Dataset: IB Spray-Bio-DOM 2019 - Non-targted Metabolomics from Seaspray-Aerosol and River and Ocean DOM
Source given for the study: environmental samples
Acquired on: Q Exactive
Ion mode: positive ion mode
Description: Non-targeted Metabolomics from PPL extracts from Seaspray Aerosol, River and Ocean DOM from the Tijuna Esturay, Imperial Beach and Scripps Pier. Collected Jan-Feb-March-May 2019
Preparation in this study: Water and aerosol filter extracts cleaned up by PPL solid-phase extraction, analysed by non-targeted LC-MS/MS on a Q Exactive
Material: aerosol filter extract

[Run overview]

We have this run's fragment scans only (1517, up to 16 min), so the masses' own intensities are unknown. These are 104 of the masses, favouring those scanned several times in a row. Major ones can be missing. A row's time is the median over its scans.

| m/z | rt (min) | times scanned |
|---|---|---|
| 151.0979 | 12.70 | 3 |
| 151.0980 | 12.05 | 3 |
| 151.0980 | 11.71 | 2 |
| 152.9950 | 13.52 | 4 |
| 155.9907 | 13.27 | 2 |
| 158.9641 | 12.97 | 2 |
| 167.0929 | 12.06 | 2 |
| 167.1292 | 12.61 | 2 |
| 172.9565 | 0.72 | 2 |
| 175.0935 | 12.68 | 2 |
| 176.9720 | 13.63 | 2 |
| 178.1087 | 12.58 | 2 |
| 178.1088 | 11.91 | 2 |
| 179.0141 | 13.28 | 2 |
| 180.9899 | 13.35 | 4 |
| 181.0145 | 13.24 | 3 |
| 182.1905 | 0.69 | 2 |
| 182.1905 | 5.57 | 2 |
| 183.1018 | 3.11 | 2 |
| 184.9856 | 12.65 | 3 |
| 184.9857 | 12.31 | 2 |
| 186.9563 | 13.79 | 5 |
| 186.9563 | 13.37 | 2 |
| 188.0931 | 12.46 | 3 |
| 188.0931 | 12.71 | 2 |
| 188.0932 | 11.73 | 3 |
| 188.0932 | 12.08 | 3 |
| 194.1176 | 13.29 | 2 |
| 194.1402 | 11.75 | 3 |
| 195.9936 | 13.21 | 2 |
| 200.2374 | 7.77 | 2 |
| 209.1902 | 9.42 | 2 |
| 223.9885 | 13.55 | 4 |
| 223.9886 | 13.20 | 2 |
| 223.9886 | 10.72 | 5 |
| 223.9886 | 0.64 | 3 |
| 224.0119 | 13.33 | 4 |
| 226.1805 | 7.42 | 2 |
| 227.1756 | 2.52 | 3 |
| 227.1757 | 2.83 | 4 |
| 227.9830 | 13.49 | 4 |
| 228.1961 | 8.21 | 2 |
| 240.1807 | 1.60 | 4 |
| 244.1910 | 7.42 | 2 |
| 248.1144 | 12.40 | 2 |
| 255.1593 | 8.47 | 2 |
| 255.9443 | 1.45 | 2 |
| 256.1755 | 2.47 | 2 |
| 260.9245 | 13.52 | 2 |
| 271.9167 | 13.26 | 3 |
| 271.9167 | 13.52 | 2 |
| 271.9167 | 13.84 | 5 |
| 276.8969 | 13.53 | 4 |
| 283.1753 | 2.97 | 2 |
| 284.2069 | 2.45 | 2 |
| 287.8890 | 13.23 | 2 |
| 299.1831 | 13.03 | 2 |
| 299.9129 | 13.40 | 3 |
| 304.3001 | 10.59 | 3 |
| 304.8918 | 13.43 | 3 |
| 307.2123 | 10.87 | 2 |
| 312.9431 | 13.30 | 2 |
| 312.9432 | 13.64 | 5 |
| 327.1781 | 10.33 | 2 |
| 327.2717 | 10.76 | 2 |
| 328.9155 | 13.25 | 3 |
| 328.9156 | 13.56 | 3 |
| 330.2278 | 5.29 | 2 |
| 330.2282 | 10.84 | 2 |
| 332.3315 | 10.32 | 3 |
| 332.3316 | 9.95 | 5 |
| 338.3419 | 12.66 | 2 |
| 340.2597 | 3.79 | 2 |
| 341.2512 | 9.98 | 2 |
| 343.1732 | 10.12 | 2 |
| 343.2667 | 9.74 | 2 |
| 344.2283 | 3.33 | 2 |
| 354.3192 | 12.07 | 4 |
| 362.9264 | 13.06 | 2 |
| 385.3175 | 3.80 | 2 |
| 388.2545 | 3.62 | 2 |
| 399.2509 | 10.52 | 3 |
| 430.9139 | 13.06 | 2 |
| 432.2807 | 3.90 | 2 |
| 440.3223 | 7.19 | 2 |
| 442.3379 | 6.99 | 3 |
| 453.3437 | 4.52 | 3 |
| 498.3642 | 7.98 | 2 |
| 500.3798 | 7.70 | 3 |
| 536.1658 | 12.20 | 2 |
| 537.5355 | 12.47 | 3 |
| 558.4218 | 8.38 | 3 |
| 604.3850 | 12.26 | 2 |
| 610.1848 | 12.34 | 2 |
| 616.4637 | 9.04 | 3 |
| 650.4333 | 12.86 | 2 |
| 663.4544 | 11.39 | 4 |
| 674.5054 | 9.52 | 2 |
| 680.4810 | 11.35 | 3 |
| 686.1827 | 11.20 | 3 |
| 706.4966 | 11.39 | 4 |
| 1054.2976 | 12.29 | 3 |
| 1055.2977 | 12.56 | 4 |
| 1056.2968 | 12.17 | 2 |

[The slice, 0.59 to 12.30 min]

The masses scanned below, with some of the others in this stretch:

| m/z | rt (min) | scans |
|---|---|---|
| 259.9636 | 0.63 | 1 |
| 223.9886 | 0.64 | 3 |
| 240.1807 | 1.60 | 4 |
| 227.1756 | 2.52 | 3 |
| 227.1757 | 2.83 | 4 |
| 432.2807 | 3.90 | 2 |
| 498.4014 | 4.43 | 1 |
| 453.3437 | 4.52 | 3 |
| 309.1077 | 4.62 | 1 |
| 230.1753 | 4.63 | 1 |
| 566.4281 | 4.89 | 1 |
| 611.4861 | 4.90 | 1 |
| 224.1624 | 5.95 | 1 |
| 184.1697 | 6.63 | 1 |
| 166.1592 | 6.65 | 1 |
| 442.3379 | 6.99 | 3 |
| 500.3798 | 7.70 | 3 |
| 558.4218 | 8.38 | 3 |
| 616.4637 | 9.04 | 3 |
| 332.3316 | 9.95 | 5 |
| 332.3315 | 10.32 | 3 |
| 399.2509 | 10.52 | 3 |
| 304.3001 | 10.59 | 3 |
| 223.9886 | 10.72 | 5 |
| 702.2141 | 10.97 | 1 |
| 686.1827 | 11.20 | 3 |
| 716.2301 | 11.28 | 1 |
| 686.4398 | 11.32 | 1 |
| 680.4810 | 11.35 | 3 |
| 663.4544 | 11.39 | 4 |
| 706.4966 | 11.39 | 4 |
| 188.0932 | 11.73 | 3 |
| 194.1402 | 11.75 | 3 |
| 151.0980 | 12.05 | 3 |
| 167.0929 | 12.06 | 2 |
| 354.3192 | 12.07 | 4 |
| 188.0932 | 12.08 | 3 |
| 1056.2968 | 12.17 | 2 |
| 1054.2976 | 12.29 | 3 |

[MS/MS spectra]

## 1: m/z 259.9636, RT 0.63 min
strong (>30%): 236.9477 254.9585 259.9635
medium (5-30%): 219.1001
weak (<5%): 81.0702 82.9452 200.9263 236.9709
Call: Reads as inorganic or metal-containing ion. Confidence 0.65.

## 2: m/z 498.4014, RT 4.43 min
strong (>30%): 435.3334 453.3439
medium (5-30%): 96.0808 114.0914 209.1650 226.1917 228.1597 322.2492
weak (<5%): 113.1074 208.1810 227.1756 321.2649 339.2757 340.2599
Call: Precursor loses C2H7N to 453.3439. Small ions: 114.0914 C6H12NO+, 96.0808 C6H10N+.

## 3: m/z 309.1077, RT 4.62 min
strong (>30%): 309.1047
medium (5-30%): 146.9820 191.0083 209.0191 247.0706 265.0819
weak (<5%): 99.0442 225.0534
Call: Ranked ion formulas (unconfirmed): C10H23NaO7P+, score 0.58. If right, neutral C10H23O7P, [M+Na]+. Small ions: 99.0442 C5H7O2+.

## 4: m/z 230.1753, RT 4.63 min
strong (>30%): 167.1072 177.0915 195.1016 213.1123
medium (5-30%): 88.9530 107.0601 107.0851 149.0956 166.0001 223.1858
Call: Ion formula C12H24NO3+; adduct and structure open. A better scan would help confirm this.

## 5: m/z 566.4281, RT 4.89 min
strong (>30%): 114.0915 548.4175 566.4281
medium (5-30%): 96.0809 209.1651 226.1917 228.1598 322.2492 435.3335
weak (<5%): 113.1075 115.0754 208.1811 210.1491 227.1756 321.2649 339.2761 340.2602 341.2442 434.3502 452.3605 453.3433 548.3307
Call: Tentative composition C30H56N5O5+. Confidence 0.87.

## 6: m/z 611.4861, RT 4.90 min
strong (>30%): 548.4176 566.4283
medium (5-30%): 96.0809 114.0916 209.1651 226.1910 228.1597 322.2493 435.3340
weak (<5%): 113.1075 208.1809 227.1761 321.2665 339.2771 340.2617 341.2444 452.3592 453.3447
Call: Precursor loses C2H7N to 566.4283. Small ions: 114.0916 C6H12NO+, 96.0809 C6H10N+.

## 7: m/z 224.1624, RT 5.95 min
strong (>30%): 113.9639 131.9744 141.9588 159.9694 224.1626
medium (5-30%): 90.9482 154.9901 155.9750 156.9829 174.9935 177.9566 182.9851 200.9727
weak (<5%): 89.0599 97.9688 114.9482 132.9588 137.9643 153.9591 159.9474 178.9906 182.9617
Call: Reads as inorganic or metal-containing ion. Confidence 0.80.

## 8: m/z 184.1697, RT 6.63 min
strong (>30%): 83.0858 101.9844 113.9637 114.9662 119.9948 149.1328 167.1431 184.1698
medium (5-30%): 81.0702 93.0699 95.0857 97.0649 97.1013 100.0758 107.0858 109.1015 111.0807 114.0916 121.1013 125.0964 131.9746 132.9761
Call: Tentative composition C11H22NO+. This spectrum alone may not be enough to confirm it. Confidence 0.84.
Chance of each structure for C11H23NO2 [M+H-H2O]+:
  3-hydroxyundecanamide, CCCCCCCCC(O)CC(N)=O 13%
  none of these 87%

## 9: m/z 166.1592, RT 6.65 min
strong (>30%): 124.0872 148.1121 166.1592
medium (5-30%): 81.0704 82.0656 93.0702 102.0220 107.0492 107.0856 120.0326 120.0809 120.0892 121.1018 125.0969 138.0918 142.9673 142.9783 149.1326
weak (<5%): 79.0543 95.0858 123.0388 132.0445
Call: Ion formula C11H20N+; adduct and structure open. Another ion of the same compound would help confirm this.

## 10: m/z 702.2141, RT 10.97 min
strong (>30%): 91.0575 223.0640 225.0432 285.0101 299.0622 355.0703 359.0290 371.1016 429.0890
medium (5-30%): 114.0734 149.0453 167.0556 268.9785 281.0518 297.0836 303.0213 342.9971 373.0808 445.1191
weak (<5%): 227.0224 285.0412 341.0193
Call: Reads as siloxane background ion. Confidence 0.95.

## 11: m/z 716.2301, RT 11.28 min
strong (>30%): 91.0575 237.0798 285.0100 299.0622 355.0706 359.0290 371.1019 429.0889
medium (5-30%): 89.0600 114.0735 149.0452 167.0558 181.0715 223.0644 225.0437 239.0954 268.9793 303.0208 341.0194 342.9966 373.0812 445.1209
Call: Reads as siloxane background ion. Confidence 0.95.

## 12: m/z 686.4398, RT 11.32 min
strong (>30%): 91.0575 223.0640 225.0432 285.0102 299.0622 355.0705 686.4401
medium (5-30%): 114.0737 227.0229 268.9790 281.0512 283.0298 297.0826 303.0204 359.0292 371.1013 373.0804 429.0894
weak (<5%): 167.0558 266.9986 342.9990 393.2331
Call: Reads as siloxane background ion. Confidence 0.95.

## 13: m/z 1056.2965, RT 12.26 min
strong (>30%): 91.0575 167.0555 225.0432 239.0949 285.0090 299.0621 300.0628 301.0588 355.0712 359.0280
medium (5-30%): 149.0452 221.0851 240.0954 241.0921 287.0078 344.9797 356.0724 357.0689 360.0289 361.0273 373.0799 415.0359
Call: Reads as siloxane background ion. Confidence 0.95.

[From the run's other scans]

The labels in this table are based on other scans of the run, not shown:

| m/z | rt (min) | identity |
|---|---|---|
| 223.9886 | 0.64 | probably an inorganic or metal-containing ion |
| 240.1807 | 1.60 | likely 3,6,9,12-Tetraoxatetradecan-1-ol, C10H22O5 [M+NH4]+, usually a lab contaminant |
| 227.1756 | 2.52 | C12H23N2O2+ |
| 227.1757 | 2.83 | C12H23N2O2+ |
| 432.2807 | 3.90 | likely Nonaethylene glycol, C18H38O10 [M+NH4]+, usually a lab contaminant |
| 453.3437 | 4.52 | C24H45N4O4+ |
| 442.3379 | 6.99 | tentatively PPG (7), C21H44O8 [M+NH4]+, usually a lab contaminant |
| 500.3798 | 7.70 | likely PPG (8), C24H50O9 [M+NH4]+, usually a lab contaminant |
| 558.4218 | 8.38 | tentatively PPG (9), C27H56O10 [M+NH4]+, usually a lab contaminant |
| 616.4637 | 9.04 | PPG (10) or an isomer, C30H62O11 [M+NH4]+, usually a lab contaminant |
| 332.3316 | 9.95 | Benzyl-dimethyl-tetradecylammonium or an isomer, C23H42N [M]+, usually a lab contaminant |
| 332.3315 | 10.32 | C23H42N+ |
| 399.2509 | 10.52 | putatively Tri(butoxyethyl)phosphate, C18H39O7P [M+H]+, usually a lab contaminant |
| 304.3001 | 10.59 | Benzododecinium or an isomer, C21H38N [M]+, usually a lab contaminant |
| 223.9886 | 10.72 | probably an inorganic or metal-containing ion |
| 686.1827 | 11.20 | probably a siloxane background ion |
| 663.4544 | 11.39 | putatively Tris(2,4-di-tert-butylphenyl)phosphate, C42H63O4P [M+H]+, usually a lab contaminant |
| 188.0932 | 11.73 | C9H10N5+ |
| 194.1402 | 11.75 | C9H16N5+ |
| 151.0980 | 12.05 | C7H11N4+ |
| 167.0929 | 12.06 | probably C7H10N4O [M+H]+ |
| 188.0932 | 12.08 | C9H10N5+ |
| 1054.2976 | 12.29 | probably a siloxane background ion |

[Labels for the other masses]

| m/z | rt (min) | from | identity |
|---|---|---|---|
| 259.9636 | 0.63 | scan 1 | probably an inorganic or metal-containing ion |
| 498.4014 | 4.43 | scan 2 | not assigned |
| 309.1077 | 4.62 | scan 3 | not assigned |
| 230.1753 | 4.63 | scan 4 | probably C12H24NO3+ |
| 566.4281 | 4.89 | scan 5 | tentatively C30H56N5O5+ |
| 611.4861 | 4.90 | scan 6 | not assigned |
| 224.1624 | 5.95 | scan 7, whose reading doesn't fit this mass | not assigned |
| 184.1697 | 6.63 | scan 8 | tentatively C11H22NO+ |
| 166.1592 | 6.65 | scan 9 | probably C11H20N+ |
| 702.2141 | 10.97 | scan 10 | probably a siloxane background ion |
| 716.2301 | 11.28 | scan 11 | probably a siloxane background ion |
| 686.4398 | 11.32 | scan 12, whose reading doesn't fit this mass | not assigned |
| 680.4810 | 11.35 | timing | probably [M+NH4]+ of the molecule that gives 663.4544 (putatively Tris(2,4-di-tert-butylphenyl)phosphate), usually a lab contaminant |
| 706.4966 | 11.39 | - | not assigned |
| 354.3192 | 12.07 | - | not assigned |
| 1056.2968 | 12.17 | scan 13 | probably a siloxane background ion |

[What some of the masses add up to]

- At 11.39 min, 2 masses probably come from one molecule, putatively Tris(2,4-di-tert-butylphenyl)phosphate (C42H63O4P), usually a lab contaminant: 663.4544 [M+H]+ and 680.4810 [M+NH4]+.